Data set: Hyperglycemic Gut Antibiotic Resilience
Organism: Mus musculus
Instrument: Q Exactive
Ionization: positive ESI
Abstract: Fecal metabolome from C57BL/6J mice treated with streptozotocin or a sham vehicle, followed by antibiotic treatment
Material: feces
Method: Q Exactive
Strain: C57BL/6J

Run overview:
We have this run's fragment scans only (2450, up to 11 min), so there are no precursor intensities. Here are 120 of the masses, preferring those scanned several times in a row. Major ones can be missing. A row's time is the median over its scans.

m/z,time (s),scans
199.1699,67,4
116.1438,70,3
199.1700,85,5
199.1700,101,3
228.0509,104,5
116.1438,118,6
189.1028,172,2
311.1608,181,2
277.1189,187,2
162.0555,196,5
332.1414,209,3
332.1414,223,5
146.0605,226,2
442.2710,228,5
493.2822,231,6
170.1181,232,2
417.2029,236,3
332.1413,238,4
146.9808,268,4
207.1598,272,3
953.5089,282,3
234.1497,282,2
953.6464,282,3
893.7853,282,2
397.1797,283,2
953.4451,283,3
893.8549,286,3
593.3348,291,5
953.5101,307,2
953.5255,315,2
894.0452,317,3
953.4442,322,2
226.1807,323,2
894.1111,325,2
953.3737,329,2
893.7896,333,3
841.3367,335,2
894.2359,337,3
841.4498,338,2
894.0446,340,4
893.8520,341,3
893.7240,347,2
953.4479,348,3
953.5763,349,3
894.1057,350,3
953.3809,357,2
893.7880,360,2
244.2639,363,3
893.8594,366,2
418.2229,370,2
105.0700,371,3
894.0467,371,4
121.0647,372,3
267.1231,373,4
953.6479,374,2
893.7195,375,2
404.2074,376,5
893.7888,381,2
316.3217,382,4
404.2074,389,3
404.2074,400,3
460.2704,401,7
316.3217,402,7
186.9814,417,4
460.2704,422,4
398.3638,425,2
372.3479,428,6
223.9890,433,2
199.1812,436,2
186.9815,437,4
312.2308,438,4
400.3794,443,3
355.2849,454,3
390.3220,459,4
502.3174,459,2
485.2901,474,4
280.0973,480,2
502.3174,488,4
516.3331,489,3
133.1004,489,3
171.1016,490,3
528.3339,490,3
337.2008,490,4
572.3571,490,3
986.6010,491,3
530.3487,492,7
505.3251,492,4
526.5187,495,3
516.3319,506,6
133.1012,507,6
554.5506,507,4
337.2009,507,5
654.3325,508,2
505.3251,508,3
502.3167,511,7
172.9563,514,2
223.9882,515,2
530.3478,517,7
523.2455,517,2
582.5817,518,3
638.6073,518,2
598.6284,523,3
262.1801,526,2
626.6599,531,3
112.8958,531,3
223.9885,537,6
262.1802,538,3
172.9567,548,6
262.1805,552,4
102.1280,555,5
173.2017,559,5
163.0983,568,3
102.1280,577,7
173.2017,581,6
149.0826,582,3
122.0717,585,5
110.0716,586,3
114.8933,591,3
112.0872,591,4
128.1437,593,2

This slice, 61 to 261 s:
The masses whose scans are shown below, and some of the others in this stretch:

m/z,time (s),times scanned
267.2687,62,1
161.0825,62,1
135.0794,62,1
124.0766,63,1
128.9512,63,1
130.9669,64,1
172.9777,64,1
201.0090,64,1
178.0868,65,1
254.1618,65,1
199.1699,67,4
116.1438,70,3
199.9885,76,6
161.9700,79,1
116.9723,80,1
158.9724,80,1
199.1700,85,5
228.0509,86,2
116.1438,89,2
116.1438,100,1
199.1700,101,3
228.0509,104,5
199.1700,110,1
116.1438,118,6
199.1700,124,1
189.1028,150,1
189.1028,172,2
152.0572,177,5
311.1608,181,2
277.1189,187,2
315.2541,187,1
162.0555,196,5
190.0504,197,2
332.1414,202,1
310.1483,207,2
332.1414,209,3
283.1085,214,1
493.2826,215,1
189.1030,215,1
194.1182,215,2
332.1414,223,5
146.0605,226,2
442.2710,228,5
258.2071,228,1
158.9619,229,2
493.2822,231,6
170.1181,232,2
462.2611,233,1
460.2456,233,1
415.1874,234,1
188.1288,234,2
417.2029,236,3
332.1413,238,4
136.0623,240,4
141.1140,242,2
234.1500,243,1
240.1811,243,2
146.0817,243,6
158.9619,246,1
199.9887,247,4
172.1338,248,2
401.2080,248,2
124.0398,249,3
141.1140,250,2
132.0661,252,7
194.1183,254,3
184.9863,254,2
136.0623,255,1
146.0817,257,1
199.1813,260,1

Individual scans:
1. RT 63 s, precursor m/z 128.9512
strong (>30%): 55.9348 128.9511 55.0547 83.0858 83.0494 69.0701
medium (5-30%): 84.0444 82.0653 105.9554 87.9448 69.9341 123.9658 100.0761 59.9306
Formula: undetermined. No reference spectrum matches.

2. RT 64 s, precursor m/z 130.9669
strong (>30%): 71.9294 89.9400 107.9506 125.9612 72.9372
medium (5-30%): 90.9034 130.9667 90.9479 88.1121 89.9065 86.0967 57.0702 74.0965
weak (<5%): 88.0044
Reads as inorganic or metal-containing ion.

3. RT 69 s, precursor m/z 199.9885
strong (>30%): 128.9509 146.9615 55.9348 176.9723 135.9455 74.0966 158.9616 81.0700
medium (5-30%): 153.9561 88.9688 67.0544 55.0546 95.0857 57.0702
Reads as inorganic or metal-containing ion.

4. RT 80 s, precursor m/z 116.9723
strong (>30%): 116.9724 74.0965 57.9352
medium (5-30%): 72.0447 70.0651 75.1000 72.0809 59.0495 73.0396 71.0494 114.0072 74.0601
Formula: undetermined. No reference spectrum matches.

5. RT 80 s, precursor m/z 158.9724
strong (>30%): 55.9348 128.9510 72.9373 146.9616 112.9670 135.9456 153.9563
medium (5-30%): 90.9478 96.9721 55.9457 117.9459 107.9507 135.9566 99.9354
Reads as inorganic or metal-containing ion.

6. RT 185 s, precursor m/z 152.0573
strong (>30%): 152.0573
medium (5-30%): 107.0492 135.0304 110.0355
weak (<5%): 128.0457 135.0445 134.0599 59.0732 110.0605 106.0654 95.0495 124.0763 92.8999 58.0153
The ion is C5H6N5O+.

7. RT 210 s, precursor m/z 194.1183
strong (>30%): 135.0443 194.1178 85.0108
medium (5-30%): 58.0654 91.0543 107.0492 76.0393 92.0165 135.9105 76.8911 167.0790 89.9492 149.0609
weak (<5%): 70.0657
[M]+ of C11H16NO2; best candidate, uncertain: (4-carboxyphenyl)methyl-trimethylazanium, C[N+](C)(C)Cc1ccc(C(=O)O)cc1.
Annotated peaks:
194.1178 C11H16NO2+ precursor
149.0609 C9H9O2+ loss of C2H7N
135.0443 C8H7O2+ loss of C3H9N
107.0492 C7H7O+ loss of C4H9NO
91.0543 C7H7+ loss of C4H9NO2
76.0393 C2H6NO2+ loss of C9H10
70.0657 C4H8N+ loss of C7H8O2
58.0654 C3H8N+ loss of C8H8O2
Ranked candidates for C11H16NO2 [M]+:
(4-carboxyphenyl)methyl-trimethylazanium, C[N+](C)(C)Cc1ccc(C(=O)O)cc1 0.52
(3-carboxyphenyl)methyl-trimethylazanium, C[N+](C)(C)Cc1cccc(C(=O)O)c1 0.06
none of these 0.42

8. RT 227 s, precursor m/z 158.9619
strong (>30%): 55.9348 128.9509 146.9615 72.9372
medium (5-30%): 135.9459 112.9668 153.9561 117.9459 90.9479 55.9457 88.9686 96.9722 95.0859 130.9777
Reads as salt cluster ion.

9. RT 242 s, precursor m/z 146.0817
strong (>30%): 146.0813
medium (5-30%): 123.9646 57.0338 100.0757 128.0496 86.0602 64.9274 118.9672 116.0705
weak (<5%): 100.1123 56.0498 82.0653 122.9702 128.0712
C6H12NO3+; most likely C6H11NO3 as [M+H]+. No structure assigned.

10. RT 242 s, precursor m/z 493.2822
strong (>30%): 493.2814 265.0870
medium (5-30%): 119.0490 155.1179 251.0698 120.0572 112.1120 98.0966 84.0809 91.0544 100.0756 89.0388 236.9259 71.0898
Tentatively O=C1C2c3cc(ccc3OC2c2ccc(O)cc2)C2CC(O)=NCCCN1CCCCNCCCN2 or a related isomer (C28H36N4O4, [M+H]+).
Annotated peaks:
493.2814 C28H37N4O4+ precursor
265.0870 C17H13O3+
251.0698 C16H11O3+
155.1179 C8H15N2O+
120.0572 C8H8O+•
119.0490 C8H7O+
112.1120 C7H14N+
100.0756 C5H10NO+
98.0966 C6H12N+
91.0544 C7H7+
89.0388 C7H5+
84.0809 C5H10N+
Ranked candidates for C28H36N4O4 [M+H]+:
O=C1C2c3cc(ccc3OC2c2ccc(O)cc2)C2CC(O)=NCCCN1CCCCNCCCN2 0.35
O=C1CC2NCCCNCCCCN(CCCN1)C(=O)C=Cc1ccc(O)c(c1)Oc1ccc2cc1 0.12
O=C1CC2NCCCNCCCCN(CCCN1)C(=O)C1c3c(cccc32)OC1c1ccc(O)cc1 0.11
O=C1CC2NCCCCNCCCN(CCCN1)C(=O)C1c3cc2ccc3OC1c1ccc(O)cc1 0.06
none of these 0.36

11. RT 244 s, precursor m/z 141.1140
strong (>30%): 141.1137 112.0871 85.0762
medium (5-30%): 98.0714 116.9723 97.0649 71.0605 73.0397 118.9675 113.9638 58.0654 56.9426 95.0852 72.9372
Best ion formula, uncertain: C6H13N4+. The call may need more than this one scan.
Annotated peaks:
141.1137 C6H13N4+ precursor
112.0871 C5H10N3+ loss of CH3N
98.0714 C4H8N3+ loss of C2H5N
85.0762 C4H9N2+ loss of C2H4N2
71.0605 C3H7N2+ loss of C3H6N2
58.0654 C3H8N+ loss of C3H5N3

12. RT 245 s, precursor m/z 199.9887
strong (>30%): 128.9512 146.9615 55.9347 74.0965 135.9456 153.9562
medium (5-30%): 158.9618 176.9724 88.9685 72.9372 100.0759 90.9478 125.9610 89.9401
Reads as inorganic or metal-containing ion.

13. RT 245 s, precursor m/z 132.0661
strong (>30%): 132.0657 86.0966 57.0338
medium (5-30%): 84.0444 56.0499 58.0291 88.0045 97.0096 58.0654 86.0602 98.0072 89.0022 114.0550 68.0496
C5H10NO3+; most likely C5H9NO3 as [M+H]+. No structure assigned.
Annotated peaks:
132.0657 C5H10NO3+ precursor
114.0550 C5H8NO2+ loss of H2O
86.0602 C4H8NO+ loss of CH2O2
84.0444 C4H6NO+ loss of CH4O2
68.0496 C4H6N+ loss of CH2O2 + H2O
58.0654 C3H8N+ loss of C2H2O3
58.0291 C2H4NO+ loss of C3H6O2
57.0338 C3H5O+ loss of C2H5NO2
56.0499 C3H6N+ loss of C2H4O3
Ranked candidates for C5H9NO3 [M+H]+:
[2-(hydroxymethyl)-4,5-dihydro-1,3-oxazol-4-yl]methanol, OCC1=NC(CO)CO1 0.07
2-(hydroxymethyl)-3,4-dihydro-2H-pyrrole-3,4-diol, OCC1N=CC(O)C1O 0.05
none of these 0.88

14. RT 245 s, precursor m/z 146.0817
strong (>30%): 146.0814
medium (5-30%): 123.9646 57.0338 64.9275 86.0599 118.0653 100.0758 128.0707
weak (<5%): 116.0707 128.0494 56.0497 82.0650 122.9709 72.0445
C6H12NO3+; most likely C6H11NO3 as [M+H]+. No structure assigned.
Annotated peaks:
146.0814 C6H12NO3+ precursor
128.0707 C6H10NO2+ loss of H2O
116.0707 C5H10NO2+ loss of CH2O
100.0758 C5H10NO+ loss of CH2O2
86.0599 C4H8NO+ loss of C2H4O2
82.0650 C5H8N+ loss of CH2O2 + H2O
72.0445 C3H6NO+ loss of C3H6O2
57.0338 C3H5O+ loss of C3H7NO2
56.0497 C3H6N+ loss of C3H6O3

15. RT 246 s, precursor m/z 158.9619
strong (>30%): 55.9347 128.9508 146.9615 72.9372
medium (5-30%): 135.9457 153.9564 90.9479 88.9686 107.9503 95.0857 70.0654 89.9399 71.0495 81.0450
Reads as salt cluster ion.

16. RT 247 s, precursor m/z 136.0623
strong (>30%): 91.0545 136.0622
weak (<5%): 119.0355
Best ion formula, uncertain: C5H6N5+.

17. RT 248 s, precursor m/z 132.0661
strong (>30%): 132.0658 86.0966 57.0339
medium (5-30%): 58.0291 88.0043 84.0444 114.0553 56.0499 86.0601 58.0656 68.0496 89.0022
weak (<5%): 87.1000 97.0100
C5H10NO3+; most likely C5H9NO3 as [M+H]+. No structure assigned.
Annotated peaks:
132.0658 C5H10NO3+ precursor
114.0553 C5H8NO2+ loss of H2O
86.0601 C4H8NO+ loss of CH2O2
84.0444 C4H6NO+ loss of CH4O2
68.0496 C4H6N+ loss of CH2O2 + H2O
58.0656 C3H8N+ loss of C2H2O3
58.0291 C2H4NO+ loss of C3H6O2
57.0339 C3H5O+ loss of C2H5NO2
56.0499 C3H6N+ loss of C2H4O3
Ranked candidates for C5H9NO3 [M+H]+:
[2-(hydroxymethyl)-4,5-dihydro-1,3-oxazol-4-yl]methanol, OCC1=NC(CO)CO1 0.07
2-(hydroxymethyl)-3,4-dihydro-2H-pyrrole-3,4-diol, OCC1N=CC(O)C1O 0.05
none of these 0.88

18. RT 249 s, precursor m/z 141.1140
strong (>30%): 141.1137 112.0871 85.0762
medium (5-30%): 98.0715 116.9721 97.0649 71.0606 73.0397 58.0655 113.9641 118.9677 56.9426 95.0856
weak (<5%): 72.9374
Best ion formula, uncertain: C6H13N4+. The call may need more than this one scan.
Annotated peaks:
141.1137 C6H13N4+ precursor
112.0871 C5H10N3+ loss of CH3N
98.0715 C4H8N3+ loss of C2H5N
85.0762 C4H9N2+ loss of C2H4N2
71.0606 C3H7N2+ loss of C3H6N2
58.0655 C3H8N+ loss of C3H5N3

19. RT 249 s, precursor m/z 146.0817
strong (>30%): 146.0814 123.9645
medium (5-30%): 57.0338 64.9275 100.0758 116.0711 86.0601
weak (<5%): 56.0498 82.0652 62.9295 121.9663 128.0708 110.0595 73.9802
C6H12NO3+; most likely C6H11NO3 as [M+H]+. No structure assigned.

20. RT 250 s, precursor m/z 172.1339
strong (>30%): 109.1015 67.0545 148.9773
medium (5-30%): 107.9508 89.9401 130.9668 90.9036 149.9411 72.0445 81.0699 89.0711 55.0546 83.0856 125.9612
C9H18NO2+; most likely C9H14O2 as [M+NH4]+. No structure assigned.
Annotated peaks:
109.1015 C8H13+ loss of CH5NO2
83.0856 C6H11+ loss of C3H7NO2
81.0699 C6H9+ loss of C3H9NO2
67.0545 C5H7+ loss of C4H11NO2
55.0546 C4H7+ loss of C5H11NO2

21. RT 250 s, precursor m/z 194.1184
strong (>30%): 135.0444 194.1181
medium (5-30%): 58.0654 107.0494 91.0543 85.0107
C11H16NO2+; most likely C11H15NO2 as [M+H]+. No structure assigned.
Annotated peaks:
194.1181 C11H16NO2+ precursor
135.0444 C8H7O2+ loss of C3H9N
107.0494 C7H7O+ loss of C4H9NO
91.0543 C7H7+ loss of C4H9NO2
58.0654 C3H8N+ loss of C8H8O2
Ranked candidates for C11H15NO2 [M+H]+:
Butyl 4-aminobenzoate, CCCCOC(=O)c1ccc(N)cc1 0.19
none of these 0.81

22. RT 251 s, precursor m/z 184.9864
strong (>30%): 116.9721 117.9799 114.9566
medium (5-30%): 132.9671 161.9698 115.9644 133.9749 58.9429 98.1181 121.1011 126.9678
Reads as inorganic or metal-containing ion.

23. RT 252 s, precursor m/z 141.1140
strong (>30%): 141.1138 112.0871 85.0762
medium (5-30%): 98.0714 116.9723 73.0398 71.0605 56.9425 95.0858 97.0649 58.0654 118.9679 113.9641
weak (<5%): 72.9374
Best ion formula, uncertain: C6H13N4+. The call may need more than this one scan.
Annotated peaks:
141.1138 C6H13N4+ precursor
112.0871 C5H10N3+ loss of CH3N
98.0714 C4H8N3+ loss of C2H5N
85.0762 C4H9N2+ loss of C2H4N2
71.0605 C3H7N2+ loss of C3H6N2
58.0654 C3H8N+ loss of C3H5N3

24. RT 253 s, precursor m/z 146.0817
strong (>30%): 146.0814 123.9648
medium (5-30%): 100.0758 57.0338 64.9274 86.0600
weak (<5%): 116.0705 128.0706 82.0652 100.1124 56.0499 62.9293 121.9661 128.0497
C6H12NO3+; most likely C6H11NO3 as [M+H]+. No structure assigned.

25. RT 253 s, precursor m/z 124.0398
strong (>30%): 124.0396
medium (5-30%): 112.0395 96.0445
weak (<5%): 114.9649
C6H6NO2+; most likely C6H5NO2 as [M+H]+. No structure assigned.
Annotated peaks:
124.0396 C6H6NO2+ precursor
96.0445 C5H6NO+ loss of CO
Ranked candidates for C6H5NO2 [M+H]+:
Isonicotinic acid, O=C(O)c1ccncc1 0.11
none of these 0.89

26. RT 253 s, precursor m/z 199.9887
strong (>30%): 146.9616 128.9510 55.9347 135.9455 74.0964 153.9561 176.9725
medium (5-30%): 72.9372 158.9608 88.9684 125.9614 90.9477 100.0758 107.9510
Reads as inorganic or metal-containing ion.

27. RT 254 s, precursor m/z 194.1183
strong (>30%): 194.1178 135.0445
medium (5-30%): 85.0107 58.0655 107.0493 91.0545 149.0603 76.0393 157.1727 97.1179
[M]+ of C11H16NO2; best candidate, uncertain: (4-carboxyphenyl)methyl-trimethylazanium, C[N+](C)(C)Cc1ccc(C(=O)O)cc1.
Annotated peaks:
194.1178 C11H16NO2+ precursor
149.0603 C9H9O2+ loss of C2H7N
135.0445 C8H7O2+ loss of C3H9N
107.0493 C7H7O+ loss of C4H9NO
91.0545 C7H7+ loss of C4H9NO2
76.0393 C2H6NO2+ loss of C9H10
58.0655 C3H8N+ loss of C8H8O2
Ranked candidates for C11H16NO2 [M]+:
(4-carboxyphenyl)methyl-trimethylazanium, C[N+](C)(C)Cc1ccc(C(=O)O)cc1 0.54
(3-carboxyphenyl)methyl-trimethylazanium, C[N+](C)(C)Cc1cccc(C(=O)O)c1 0.06
none of these 0.40

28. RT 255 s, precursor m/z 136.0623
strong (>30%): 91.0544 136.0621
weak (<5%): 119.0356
Best ion formula, uncertain: C5H6N5+.

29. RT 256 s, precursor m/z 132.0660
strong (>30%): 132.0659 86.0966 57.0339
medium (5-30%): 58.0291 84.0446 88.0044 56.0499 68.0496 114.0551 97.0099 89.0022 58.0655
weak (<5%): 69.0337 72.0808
C5H10NO3+; most likely C5H9NO3 as [M+H]+. No structure assigned.
Annotated peaks:
132.0659 C5H10NO3+ precursor
114.0551 C5H8NO2+ loss of H2O
84.0446 C4H6NO+ loss of CH4O2
69.0337 C4H5O+ loss of CH5NO2
68.0496 C4H6N+ loss of CH2O2 + H2O
58.0655 C3H8N+ loss of C2H2O3
58.0291 C2H4NO+ loss of C3H6O2
57.0339 C3H5O+ loss of C2H5NO2
56.0499 C3H6N+ loss of C2H4O3
Ranked candidates for C5H9NO3 [M+H]+:
[2-(hydroxymethyl)-4,5-dihydro-1,3-oxazol-4-yl]methanol, OCC1=NC(CO)CO1 0.07
2-(hydroxymethyl)-3,4-dihydro-2H-pyrrole-3,4-diol, OCC1N=CC(O)C1O 0.05
none of these 0.88

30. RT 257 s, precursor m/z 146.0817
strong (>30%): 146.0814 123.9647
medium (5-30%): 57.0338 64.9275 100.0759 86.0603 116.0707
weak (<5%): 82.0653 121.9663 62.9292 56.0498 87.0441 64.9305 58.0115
C6H12NO3+; most likely C6H11NO3 as [M+H]+. No structure assigned.

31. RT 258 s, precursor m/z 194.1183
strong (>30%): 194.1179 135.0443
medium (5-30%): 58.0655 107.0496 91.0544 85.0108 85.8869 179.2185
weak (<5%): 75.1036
[M]+ of C11H16NO2; best candidate, uncertain: (4-carboxyphenyl)methyl-trimethylazanium, C[N+](C)(C)Cc1ccc(C(=O)O)cc1.
Annotated peaks:
194.1179 C11H16NO2+ precursor
135.0443 C8H7O2+ loss of C3H9N
107.0496 C7H7O+ loss of C4H9NO
91.0544 C7H7+ loss of C4H9NO2
58.0655 C3H8N+ loss of C8H8O2
Ranked candidates for C11H16NO2 [M]+:
(4-carboxyphenyl)methyl-trimethylazanium, C[N+](C)(C)Cc1ccc(C(=O)O)cc1 0.55
(3-carboxyphenyl)methyl-trimethylazanium, C[N+](C)(C)Cc1cccc(C(=O)O)c1 0.06
none of these 0.39

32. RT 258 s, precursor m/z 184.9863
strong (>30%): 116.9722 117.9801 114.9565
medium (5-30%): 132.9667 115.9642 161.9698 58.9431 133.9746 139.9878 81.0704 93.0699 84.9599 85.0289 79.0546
Reads as inorganic or metal-containing ion.

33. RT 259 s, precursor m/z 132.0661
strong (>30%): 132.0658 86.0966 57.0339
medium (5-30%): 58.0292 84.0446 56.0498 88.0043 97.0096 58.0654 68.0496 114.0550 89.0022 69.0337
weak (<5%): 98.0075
C5H10NO3+; most likely C5H9NO3 as [M+H]+. No structure assigned.
Annotated peaks:
132.0658 C5H10NO3+ precursor
114.0550 C5H8NO2+ loss of H2O
84.0446 C4H6NO+ loss of CH4O2
69.0337 C4H5O+ loss of CH5NO2
68.0496 C4H6N+ loss of CH2O2 + H2O
58.0654 C3H8N+ loss of C2H2O3
58.0292 C2H4NO+ loss of C3H6O2
57.0339 C3H5O+ loss of C2H5NO2
56.0498 C3H6N+ loss of C2H4O3
Ranked candidates for C5H9NO3 [M+H]+:
[2-(hydroxymethyl)-4,5-dihydro-1,3-oxazol-4-yl]methanol, OCC1=NC(CO)CO1 0.07
2-(hydroxymethyl)-3,4-dihydro-2H-pyrrole-3,4-diol, OCC1N=CC(O)C1O 0.05
none of these 0.88

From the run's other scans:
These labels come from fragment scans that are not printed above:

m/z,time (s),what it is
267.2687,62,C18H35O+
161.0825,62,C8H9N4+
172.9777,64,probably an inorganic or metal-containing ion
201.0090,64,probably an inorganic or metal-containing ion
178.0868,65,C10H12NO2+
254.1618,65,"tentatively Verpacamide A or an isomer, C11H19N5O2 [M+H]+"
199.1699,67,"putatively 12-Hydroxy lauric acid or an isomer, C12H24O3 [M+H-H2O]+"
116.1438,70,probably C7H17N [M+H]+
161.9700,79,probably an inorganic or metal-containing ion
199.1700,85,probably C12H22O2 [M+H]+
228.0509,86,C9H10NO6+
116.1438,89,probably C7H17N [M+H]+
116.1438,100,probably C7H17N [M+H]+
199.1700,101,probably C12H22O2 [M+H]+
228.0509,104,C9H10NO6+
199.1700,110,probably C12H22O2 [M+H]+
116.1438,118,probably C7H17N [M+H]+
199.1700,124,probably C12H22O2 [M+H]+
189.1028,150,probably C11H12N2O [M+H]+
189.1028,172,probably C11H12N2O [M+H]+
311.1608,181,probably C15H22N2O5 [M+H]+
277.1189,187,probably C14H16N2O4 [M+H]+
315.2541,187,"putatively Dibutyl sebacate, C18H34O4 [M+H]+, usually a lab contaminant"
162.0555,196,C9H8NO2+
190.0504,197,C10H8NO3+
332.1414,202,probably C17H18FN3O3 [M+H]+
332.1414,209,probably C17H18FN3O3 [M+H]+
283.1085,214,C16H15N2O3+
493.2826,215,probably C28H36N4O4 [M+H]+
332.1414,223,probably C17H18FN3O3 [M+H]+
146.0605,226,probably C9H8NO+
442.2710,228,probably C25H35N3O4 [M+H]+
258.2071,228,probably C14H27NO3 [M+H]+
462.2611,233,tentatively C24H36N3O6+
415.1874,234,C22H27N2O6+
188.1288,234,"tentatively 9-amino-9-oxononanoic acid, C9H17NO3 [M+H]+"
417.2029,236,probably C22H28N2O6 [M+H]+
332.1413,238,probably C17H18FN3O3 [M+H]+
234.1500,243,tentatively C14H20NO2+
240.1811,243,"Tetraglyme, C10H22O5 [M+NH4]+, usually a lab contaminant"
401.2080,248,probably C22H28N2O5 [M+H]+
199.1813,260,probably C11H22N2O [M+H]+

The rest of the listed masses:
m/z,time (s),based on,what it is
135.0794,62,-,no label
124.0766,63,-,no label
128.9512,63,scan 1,no label
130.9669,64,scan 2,probably an inorganic or metal-containing ion
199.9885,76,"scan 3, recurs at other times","probably an inorganic or metal-containing ion (perhaps background, or a peak's tail)"
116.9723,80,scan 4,no label
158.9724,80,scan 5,probably an inorganic or metal-containing ion
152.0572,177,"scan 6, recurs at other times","probably C5H6N5O+ (perhaps background, or a peak's tail)"
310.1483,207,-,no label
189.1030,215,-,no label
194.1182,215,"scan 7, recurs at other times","tentatively (4-carboxyphenyl)methyl-trimethylazanium, C11H16NO2 [M]+, usually a lab contaminant (perhaps background, or a peak's tail)"
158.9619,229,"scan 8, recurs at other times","probably a salt cluster ion (perhaps background, or a peak's tail)"
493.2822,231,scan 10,"tentatively O=C1C2c3cc(ccc3OC2c2ccc(O)cc2)C2CC(O)=NCCCN1CCCCNCCCN2 or an isomer, C28H36N4O4 [M+H]+"
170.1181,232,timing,probably [M+H-H2O]+ of the molecule that gives 188.1288 (tentatively 9-amino-9-oxononanoic acid)
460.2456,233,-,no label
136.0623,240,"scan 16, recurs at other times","tentatively C5H6N5+ (perhaps background, or a peak's tail)"
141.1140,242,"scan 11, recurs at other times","tentatively C6H13N4+ (perhaps background, or a peak's tail)"
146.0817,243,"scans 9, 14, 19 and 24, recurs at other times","probably C6H11NO3 [M+H]+ (perhaps background, or a peak's tail)"
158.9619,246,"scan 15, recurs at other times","probably a salt cluster ion (perhaps background, or a peak's tail)"
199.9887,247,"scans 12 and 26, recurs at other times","probably an inorganic or metal-containing ion (perhaps background, or a peak's tail)"
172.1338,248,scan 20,probably C9H14O2 [M+NH4]+
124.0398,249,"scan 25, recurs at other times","probably C6H5NO2 [M+H]+ (perhaps background, or a peak's tail)"
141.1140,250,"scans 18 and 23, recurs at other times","tentatively C6H13N4+ (perhaps background, or a peak's tail)"
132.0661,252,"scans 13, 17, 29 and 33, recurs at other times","probably C5H9NO3 [M+H]+ (perhaps background, or a peak's tail)"
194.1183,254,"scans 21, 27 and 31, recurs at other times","tentatively (4-carboxyphenyl)methyl-trimethylazanium, C11H16NO2 [M]+, usually a lab contaminant (perhaps background, or a peak's tail)"
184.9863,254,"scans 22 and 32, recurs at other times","probably an inorganic or metal-containing ion (perhaps background, or a peak's tail)"
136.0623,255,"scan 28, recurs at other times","tentatively C5H6N5+ (perhaps background, or a peak's tail)"
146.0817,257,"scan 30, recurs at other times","probably C6H11NO3 [M+H]+ (perhaps background, or a peak's tail)"

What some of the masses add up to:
- At 234 s, 2 masses probably come from one molecule, tentatively 9-amino-9-oxononanoic acid (C9H17NO3): 188.1288 [M+H]+ and 170.1181 [M+H-H2O]+.